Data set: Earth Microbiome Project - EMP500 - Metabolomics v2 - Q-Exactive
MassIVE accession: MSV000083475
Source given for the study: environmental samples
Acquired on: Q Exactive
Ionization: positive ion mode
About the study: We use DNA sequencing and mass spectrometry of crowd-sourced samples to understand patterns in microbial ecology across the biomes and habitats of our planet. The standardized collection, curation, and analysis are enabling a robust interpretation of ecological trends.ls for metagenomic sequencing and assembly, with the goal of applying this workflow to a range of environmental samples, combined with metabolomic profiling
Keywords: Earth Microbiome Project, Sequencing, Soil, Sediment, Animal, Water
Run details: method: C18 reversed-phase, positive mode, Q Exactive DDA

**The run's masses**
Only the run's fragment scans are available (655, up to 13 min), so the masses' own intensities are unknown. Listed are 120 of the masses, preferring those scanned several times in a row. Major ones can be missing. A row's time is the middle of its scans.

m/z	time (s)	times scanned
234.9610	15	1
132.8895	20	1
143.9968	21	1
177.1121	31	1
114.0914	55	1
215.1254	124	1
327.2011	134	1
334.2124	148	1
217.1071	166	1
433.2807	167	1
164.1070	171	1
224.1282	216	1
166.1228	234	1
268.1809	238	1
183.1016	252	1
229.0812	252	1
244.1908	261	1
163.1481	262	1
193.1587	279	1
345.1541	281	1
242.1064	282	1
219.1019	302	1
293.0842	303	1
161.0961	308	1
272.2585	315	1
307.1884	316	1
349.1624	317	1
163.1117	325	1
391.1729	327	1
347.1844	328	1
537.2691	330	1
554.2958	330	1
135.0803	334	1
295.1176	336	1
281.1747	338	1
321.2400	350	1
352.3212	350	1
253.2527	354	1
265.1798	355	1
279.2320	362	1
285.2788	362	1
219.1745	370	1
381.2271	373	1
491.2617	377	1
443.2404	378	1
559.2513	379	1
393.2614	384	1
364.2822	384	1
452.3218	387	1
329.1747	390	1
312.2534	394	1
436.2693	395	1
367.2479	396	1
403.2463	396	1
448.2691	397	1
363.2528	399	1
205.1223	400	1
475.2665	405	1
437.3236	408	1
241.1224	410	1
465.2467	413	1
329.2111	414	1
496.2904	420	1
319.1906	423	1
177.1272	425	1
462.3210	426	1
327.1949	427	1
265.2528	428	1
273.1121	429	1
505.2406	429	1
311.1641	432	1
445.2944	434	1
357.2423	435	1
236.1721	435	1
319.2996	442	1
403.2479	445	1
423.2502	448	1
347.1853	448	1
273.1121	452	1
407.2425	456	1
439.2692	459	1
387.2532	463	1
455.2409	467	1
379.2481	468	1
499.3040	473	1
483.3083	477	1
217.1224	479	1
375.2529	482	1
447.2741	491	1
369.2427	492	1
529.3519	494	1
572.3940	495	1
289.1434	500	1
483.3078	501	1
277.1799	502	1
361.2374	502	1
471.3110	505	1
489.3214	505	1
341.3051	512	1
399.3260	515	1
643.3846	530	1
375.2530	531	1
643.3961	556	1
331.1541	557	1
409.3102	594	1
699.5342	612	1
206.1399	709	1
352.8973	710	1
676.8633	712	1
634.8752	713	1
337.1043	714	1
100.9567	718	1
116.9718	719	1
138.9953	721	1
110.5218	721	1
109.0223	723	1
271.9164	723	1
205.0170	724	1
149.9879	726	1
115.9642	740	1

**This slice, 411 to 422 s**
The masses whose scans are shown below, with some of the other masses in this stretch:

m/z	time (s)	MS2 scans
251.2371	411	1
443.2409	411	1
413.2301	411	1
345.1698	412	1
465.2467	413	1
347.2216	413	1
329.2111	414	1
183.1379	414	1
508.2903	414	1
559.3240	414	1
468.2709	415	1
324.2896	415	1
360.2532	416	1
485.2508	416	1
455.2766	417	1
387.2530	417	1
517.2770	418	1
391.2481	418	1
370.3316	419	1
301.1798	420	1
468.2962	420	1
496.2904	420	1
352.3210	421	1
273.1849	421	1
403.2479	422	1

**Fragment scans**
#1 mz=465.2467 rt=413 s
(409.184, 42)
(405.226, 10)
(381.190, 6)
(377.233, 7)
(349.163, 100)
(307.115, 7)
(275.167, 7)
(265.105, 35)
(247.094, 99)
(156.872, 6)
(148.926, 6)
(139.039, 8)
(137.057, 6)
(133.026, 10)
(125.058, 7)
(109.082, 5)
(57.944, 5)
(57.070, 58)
Neutral losses: C4H8 to 409.184. Small ions: 139.039 C7H7O3+, 57.070 C4H9+. Ranked ion formulas (unconfirmed): C23H38NaO8+ 0.26.

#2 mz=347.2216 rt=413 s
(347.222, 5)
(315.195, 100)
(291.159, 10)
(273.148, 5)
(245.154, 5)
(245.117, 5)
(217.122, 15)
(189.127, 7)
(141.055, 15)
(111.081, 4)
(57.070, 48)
Ion C21H31O4+, likely [M+H]+ of C21H30O4; structure open. (p = 0.90). Likely class: Benzene and substituted derivatives.
Peak formulas, by exact mass:
57.070: C4H9+
111.081: C7H11O+
141.055: C7H9O3+
189.127: C13H17O+ loss of C8H14O3
217.122: C14H17O2+ loss of C7H14O2
245.117: C15H17O3+ loss of C6H14O
245.154: C16H21O2+ loss of C5H10O2
273.148: C17H21O3+ loss of C4H10O
291.159: C17H23O4+ loss of C4H8
315.195: C20H27O3+ loss of CH4O
347.222: C21H31O4+ precursor

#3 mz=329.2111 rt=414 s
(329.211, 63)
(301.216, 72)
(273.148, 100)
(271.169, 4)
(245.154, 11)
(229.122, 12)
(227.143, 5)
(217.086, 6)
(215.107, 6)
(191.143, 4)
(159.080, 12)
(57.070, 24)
Comes out with scan 2, and the two masses fit one molecule, C21H30O4, as [M+H]+ there and [M+H-H2O]+ here. That would make the ion C21H29O3+.
Peak formulas, by exact mass:
57.070: C4H9+
159.080: C11H11O+ loss of C10H18O2
191.143: C13H19O+ loss of C8H10O2
215.107: C14H15O2+ loss of C7H14O
217.086: C13H13O3+ loss of C8H16
227.143: C16H19O+ loss of C5H10O2
229.122: C15H17O2+ loss of C6H12O
245.154: C16H21O2+ loss of C5H8O
271.169: C18H23O2+ loss of C3H6O
273.148: C17H21O3+ loss of C4H8
301.216: C20H29O2+ loss of CO
329.211: C21H29O3+ precursor

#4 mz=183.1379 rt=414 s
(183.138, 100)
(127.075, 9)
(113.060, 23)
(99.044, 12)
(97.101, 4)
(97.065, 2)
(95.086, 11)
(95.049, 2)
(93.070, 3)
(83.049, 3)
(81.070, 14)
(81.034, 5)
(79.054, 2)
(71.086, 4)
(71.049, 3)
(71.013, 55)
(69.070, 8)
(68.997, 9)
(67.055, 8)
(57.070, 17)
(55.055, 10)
The ion is C11H19O2+. (p = 1.00).
Peak formulas, by exact mass:
55.055: C4H7+ loss of C7H12O2
57.070: C4H9+ loss of C7H10O2
67.055: C5H7+ loss of C6H12O2
68.997: C3HO2+ loss of C8H18
69.070: C5H9+ loss of C6H10O2
71.013: C3H3O2+ loss of C8H16
71.049: C4H7O+ loss of C7H12O
71.086: C5H11+ loss of C6H8O2
79.054: C6H7+ loss of C5H12O2
81.034: C5H5O+ loss of C6H14O
81.070: C6H9+ loss of C5H10O2
83.049: C5H7O+ loss of C6H12O
93.070: C7H9+ loss of C4H10O2
95.049: C6H7O+ loss of C5H12O
95.086: C7H11+ loss of C4H8O2
97.065: C6H9O+ loss of C5H10O
97.101: C7H13+ loss of C4H6O2
99.044: C5H7O2+ loss of C6H12
113.060: C6H9O2+ loss of C5H10
127.075: C7H11O2+ loss of C4H8
183.138: C11H19O2+ precursor

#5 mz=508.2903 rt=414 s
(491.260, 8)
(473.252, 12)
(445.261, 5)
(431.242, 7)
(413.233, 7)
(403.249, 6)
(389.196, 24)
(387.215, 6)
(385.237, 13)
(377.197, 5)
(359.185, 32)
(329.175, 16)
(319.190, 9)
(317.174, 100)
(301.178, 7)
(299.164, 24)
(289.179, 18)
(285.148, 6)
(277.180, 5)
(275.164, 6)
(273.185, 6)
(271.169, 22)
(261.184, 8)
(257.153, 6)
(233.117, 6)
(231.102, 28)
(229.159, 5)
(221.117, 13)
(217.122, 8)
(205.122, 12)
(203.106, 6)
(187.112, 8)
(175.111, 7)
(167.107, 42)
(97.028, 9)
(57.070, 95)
The ion is C27H42NO8+. (p = 0.95).
Peak formulas, by exact mass:
57.070: C4H9+
97.028: C5H5O2+
167.107: C10H15O2+
175.111: C12H15O+
187.112: C13H15O+
203.106: C13H15O2+
205.122: C13H17O2+
217.122: C14H17O2+
221.117: C13H17O3+
229.159: C16H21O+
231.102: C14H15O3+
233.117: C14H17O3+
257.153: C17H21O2+
261.184: C17H25O2+
271.169: C18H23O2+
273.185: C18H25O2+
275.164: C17H23O3+
277.180: C17H25O3+
285.148: C18H21O3+
289.179: C18H25O3+
299.164: C19H23O3+
317.174: C19H25O4+ loss of C8H17NO4
319.190: C19H27O4+ loss of C8H15NO4
329.175: C20H25O4+ loss of C7H17NO4
359.185: C21H27O5+ loss of C6H15NO3
377.197: C21H29O6+ loss of C6H13NO2
385.237: C24H33O4+ loss of C3H9NO4
387.215: C23H31O5+ loss of C4H11NO3
389.196: C22H29O6+ loss of C5H13NO2
403.249: C24H35O5+ loss of C3H7NO3
413.233: C25H33O5+
431.242: C25H35O6+ loss of C2H7NO2
473.252: C27H37O7+ loss of H2O + NH3

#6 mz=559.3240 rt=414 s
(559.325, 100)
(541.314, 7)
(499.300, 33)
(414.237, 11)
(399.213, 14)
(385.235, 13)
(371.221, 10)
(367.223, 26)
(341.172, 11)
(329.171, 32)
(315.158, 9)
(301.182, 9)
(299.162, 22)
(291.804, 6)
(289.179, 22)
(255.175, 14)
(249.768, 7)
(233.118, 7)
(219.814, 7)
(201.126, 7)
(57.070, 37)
Best ion formula, uncertain: C30H48NaO8+. (p = 0.58).
Possible structures for C30H48O8 [M+Na]+ (probability):
Pladienolide B, CCC(O)C(C)C1OC1CC(C)C=CC=C(C)C1OC(=O)CC(O)CCC(C)(O)C(OC(C)=O)C=CC1C: 10%
none of these: 90%
Peak formulas, by exact mass:
57.070: C4H9+
233.118: C14H17O3+
255.175: C18H23O+
299.162: C17H24NaO3+
315.158: C19H23O4+
341.172: C19H26NaO4+
385.235: C22H34NaO4+ loss of C8H14O4
399.213: C22H32NaO5+ loss of C8H16O3
414.237: C23H35NaO5+•
541.314: C30H46NaO7+ loss of H2O
559.325: C30H48NaO8+ precursor

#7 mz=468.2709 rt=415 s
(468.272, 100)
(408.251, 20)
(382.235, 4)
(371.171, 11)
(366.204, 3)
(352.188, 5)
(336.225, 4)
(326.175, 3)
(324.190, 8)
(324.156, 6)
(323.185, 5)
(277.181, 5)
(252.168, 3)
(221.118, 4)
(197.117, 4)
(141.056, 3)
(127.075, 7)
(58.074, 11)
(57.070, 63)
Neutral losses: C2H4O2 to 408.251. Small ions: 127.075 C7H11O2+, 57.070 C4H9+. Ranked ion formulas (unconfirmed): C23H38N3O7+ 0.19.

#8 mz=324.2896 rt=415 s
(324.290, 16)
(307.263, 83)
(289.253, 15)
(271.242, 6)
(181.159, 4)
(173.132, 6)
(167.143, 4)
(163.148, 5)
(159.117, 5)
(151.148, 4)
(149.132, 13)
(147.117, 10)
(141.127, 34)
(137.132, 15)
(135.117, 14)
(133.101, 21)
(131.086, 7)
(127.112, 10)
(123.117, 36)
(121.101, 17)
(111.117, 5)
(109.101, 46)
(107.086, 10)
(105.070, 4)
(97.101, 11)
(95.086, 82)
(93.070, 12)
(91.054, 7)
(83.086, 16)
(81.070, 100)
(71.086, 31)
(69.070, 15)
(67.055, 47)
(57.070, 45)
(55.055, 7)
The ion is C20H38NO2+. (p = 1.00).
Peak formulas, by exact mass:
55.055: C4H7+
57.070: C4H9+
67.055: C5H7+
69.070: C5H9+
71.086: C5H11+
81.070: C6H9+
83.086: C6H11+
91.054: C7H7+
93.070: C7H9+
95.086: C7H11+
97.101: C7H13+
105.070: C8H9+
107.086: C8H11+
109.101: C8H13+
111.117: C8H15+
121.101: C9H13+
123.117: C9H15+
127.112: C8H15O+ loss of C12H23NO
131.086: C10H11+
133.101: C10H13+
135.117: C10H15+ loss of C10H23NO2
137.132: C10H17+ loss of C10H21NO2
141.127: C9H17O+ loss of C11H21NO
147.117: C11H15+
149.132: C11H17+ loss of C9H21NO2
151.148: C11H19+ loss of C9H19NO2
159.117: C12H15+
163.148: C12H19+ loss of C8H19NO2
167.143: C11H19O+ loss of C9H19NO
173.132: C13H17+
181.159: C12H21O+ loss of C8H17NO
271.242: C20H31+ loss of 2 H2O + NH3
289.253: C20H33O+ loss of H2O + NH3
307.263: C20H35O2+ loss of NH3
324.290: C20H38NO2+ precursor

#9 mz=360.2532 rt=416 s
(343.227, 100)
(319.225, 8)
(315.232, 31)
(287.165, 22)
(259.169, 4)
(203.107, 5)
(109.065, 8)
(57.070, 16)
The ion is C22H34NO3+. (p = 1.00).
Peak formulas, by exact mass:
57.070: C4H9+
109.065: C7H9O+
203.107: C13H15O2+ loss of C9H19NO
259.169: C17H23O2+ loss of C5H11NO
287.165: C18H23O3+ loss of C4H11N
315.232: C21H31O2+ loss of CH3NO
343.227: C22H31O3+ loss of NH3

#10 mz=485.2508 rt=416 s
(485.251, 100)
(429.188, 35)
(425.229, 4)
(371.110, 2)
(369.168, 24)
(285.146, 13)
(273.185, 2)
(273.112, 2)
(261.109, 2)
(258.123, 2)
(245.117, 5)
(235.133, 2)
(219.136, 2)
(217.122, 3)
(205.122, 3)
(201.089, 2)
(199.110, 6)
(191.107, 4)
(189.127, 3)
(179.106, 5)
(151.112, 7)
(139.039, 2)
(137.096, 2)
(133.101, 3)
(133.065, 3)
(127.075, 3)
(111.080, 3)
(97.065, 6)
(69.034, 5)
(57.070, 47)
Best ion formula, uncertain: C26H38NaO7+. (p = 0.51).
Peak formulas, by exact mass:
57.070: C4H9+
69.034: C4H5O+
97.065: C6H9O+
111.080: C7H11O+
127.075: C7H11O2+
133.065: C9H9O+
133.101: C10H13+
137.096: C9H13O+
139.039: C7H7O3+
151.112: C10H15O+
179.106: C11H15O2+
189.127: C13H17O+
191.107: C12H15O2+
199.110: C12H16NaO+
201.089: C11H14NaO2+
205.122: C13H17O2+
217.122: C14H17O2+
219.136: C12H20NaO2+
235.133: C14H19O3+
245.117: C15H17O3+
261.109: C13H18NaO4+
273.112: C16H17O4+
273.185: C18H25O2+
285.146: C16H22NaO3+
369.168: C20H26NaO5+ loss of C6H12O2
371.110: C18H20NaO7+ loss of C8H18
425.229: C24H34NaO5+ loss of C2H4O2
429.188: C22H30NaO7+ loss of C4H8
485.251: C26H38NaO7+ precursor

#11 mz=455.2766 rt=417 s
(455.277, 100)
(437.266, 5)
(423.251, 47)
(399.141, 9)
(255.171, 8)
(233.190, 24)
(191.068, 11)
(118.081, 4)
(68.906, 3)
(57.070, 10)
Best ion formula, uncertain: C26H40NaO5+. This ion alone may not settle the call. (p = 0.69).
Peak formulas, by exact mass:
57.070: C4H9+
191.068: C9H12NaO3+
233.190: C16H25O+
255.171: C16H24NaO+
423.251: C25H36NaO4+ loss of CH4O
437.266: C26H38NaO4+ loss of H2O
455.277: C26H40NaO5+ precursor

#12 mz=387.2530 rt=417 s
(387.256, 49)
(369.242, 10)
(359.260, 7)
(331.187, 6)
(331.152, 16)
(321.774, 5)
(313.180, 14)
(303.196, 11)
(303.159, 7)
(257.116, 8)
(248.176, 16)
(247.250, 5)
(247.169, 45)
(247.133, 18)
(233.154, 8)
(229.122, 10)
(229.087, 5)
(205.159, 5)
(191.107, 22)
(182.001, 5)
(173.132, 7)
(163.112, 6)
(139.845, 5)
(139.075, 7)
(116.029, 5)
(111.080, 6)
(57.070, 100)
The ion is C24H35O4+. (p = 0.99).
Peak formulas, by exact mass:
57.070: C4H9+
111.080: C7H11O+
139.075: C8H11O2+
163.112: C11H15O+
173.132: C13H17+
191.107: C12H15O2+ loss of C12H20O2
205.159: C14H21O+ loss of C10H14O3
229.087: C14H13O3+ loss of C10H22O
229.122: C15H17O2+ loss of C9H18O2
233.154: C15H21O2+ loss of C9H14O2
247.133: C15H19O3+ loss of C9H16O
247.169: C16H23O2+ loss of C8H12O2
248.176: C16H24O2+•
303.159: C18H23O4+ loss of C6H12
303.196: C19H27O3+ loss of C5H8O
313.180: C20H25O3+ loss of C4H10O
369.242: C24H33O3+ loss of H2O
387.256: C24H35O4+ precursor

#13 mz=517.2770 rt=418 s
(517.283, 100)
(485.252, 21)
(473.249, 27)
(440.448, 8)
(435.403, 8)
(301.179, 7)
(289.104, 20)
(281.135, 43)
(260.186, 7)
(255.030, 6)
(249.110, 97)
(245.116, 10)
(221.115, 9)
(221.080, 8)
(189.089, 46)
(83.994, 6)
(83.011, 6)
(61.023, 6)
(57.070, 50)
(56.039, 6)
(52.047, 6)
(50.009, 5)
Neutral losses: CH4O to 485.252. Small ions: 57.070 C4H9+.

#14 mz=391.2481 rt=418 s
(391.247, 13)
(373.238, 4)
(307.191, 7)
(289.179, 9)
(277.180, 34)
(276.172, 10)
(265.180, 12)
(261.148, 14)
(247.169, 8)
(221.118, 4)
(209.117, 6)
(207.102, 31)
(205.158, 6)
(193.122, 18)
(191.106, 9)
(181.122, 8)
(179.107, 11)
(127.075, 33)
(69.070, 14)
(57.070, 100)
Ion C23H35O5+, likely [M+H]+ of C23H34O5; structure open. (p = 0.76).
Peak formulas, by exact mass:
57.070: C4H9+
69.070: C5H9+
127.075: C7H11O2+
179.107: C11H15O2+
181.122: C11H17O2+
191.106: C12H15O2+
193.122: C12H17O2+ loss of C11H18O3
205.158: C14H21O+ loss of C9H14O4
207.102: C12H15O3+ loss of C11H20O2
209.117: C12H17O3+ loss of C11H18O2
221.118: C13H17O3+ loss of C10H18O2
247.169: C16H23O2+ loss of C7H12O3
261.148: C16H21O3+ loss of C7H14O2
265.180: C16H25O3+ loss of C7H10O2
277.180: C17H25O3+ loss of C6H10O2
289.179: C18H25O3+ loss of C5H10O2
307.191: C18H27O4+ loss of C5H8O
373.238: C23H33O4+ loss of H2O
391.247: C23H35O5+ precursor

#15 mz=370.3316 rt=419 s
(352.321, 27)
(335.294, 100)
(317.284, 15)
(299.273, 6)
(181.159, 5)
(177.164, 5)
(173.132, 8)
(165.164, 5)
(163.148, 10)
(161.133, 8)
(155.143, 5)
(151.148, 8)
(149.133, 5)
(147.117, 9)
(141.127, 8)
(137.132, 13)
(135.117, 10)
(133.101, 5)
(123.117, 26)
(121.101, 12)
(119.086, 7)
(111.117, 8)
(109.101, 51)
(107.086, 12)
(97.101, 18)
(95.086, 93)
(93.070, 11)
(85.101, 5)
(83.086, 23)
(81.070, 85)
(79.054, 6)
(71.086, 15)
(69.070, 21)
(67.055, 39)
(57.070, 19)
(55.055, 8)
Ion C22H44NO3+, likely [M+H]+ of C22H43NO3; structure open. (p = 0.81).
Peak formulas, by exact mass:
55.055: C4H7+
57.070: C4H9+
67.055: C5H7+
69.070: C5H9+
71.086: C5H11+
79.054: C6H7+
81.070: C6H9+
83.086: C6H11+
85.101: C6H13+
93.070: C7H9+
95.086: C7H11+
97.101: C7H13+
107.086: C8H11+
109.101: C8H13+
111.117: C8H15+
119.086: C9H11+
121.101: C9H13+
123.117: C9H15+
133.101: C10H13+
135.117: C10H15+
137.132: C10H17+
141.127: C9H17O+
147.117: C11H15+
149.133: C11H17+
151.148: C11H19+
155.143: C10H19O+
161.133: C12H17+
163.148: C12H19+
165.164: C12H21+
173.132: C13H17+
177.164: C13H21+
181.159: C12H21O+ loss of C10H23NO2
299.273: C22H35+
317.284: C22H37O+ loss of 2 H2O + NH3
335.294: C22H39O2+ loss of H2O + NH3
352.321: C22H42NO2+ loss of H2O

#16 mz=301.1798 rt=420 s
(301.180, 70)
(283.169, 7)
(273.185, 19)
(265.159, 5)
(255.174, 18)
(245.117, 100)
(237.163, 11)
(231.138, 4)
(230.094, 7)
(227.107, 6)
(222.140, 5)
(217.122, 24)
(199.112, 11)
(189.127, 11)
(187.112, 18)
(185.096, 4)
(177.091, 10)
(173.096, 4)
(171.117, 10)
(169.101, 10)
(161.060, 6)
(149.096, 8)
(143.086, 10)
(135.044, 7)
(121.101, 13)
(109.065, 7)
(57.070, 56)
The ion is C19H25O3+. (p = 1.00).
Peak formulas, by exact mass:
57.070: C4H9+
109.065: C7H9O+ loss of C12H16O2
121.101: C9H13+ loss of C10H12O3
135.044: C8H7O2+ loss of C11H18O
143.086: C11H11+ loss of C8H14O3
149.096: C10H13O+ loss of C9H12O2
161.060: C10H9O2+ loss of C9H16O
169.101: C13H13+ loss of C6H12O3
171.117: C13H15+ loss of C6H10O3
173.096: C12H13O+ loss of C7H12O2
177.091: C11H13O2+ loss of C8H12O
185.096: C13H13O+ loss of C6H12O2
187.112: C13H15O+ loss of C6H10O2
189.127: C13H17O+ loss of C6H8O2
199.112: C14H15O+ loss of C5H10O2
217.122: C14H17O2+ loss of C5H8O
227.107: C15H15O2+ loss of C4H10O
231.138: C15H19O2+ loss of C4H6O
237.163: C18H21+ loss of CH2O2 + H2O
245.117: C15H17O3+ loss of C4H8
255.174: C18H23O+ loss of CH2O2
265.159: C19H21O+ loss of 2 H2O
273.185: C18H25O2+ loss of CO
283.169: C19H23O2+ loss of H2O
301.180: C19H25O3+ precursor

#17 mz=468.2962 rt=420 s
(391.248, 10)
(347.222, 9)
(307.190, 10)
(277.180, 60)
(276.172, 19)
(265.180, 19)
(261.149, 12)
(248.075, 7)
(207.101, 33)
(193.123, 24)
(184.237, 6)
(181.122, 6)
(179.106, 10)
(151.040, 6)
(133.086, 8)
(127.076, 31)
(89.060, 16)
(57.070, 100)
Ion C25H42NO7+, likely [M+NH4]+ of C25H38O7; structure open. (p = 0.82).
Peak formulas, by exact mass:
57.070: C4H9+
127.076: C7H11O2+
151.040: C8H7O3+
179.106: C11H15O2+
181.122: C11H17O2+
193.123: C12H17O2+
207.101: C12H15O3+
261.149: C16H21O3+
265.180: C16H25O3+
276.172: C17H24O3+•
277.180: C17H25O3+ loss of C8H17NO4
307.190: C18H27O4+ loss of C7H15NO3
347.222: C21H31O4+ loss of C4H11NO3
391.248: C23H35O5+ loss of C2H7NO2

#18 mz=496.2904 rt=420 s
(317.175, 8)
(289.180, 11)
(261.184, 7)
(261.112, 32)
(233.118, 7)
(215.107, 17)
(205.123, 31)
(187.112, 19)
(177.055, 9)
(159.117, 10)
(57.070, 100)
Ion C26H42NO8+, likely [M+NH4]+ of C26H38O8; structure open. (p = 0.74).
Peak formulas, by exact mass:
57.070: C4H9+
159.117: C12H15+
177.055: C10H9O3+
187.112: C13H15O+
205.123: C13H17O2+
215.107: C14H15O2+
233.118: C14H17O3+
261.112: C15H17O4+
261.184: C17H25O2+
289.180: C18H25O3+
317.175: C19H25O4+ loss of C7H17NO4

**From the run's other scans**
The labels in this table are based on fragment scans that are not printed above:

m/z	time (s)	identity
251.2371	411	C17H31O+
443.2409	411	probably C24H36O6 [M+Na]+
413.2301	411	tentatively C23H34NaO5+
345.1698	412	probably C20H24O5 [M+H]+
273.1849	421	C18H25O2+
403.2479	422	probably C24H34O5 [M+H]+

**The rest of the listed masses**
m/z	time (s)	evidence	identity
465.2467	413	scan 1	unknown
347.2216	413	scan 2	probably C21H30O4 [M+H]+
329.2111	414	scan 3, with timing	probably [M+H-H2O]+ of the molecule that gives 347.2216 (C21H30O4)
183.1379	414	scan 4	C11H19O2+
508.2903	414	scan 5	C27H42NO8+
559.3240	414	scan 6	tentatively C30H48NaO8+
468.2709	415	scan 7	unknown
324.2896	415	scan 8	C20H38NO2+
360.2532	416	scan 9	C22H34NO3+
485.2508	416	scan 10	tentatively C26H38NaO7+
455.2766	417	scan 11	tentatively C26H40NaO5+
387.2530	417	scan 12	C24H35O4+
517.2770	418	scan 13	unknown
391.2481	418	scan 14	probably C23H34O5 [M+H]+
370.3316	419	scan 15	probably C22H43NO3 [M+H]+
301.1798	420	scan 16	C19H25O3+
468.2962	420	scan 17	probably C25H38O7 [M+NH4]+
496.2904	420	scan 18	probably C26H38O8 [M+NH4]+
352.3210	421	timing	probably [M+H-H2O]+ of the molecule that gives 370.3316 (C22H43NO3)

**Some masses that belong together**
- At 413 s, 2 masses probably come from one molecule, C21H30O4: 347.2216 [M+H]+ and 329.2111 [M+H-H2O]+.
- At 419 s, 2 masses probably come from one molecule, C22H43NO3: 370.3316 [M+H]+ and 352.3210 [M+H-H2O]+.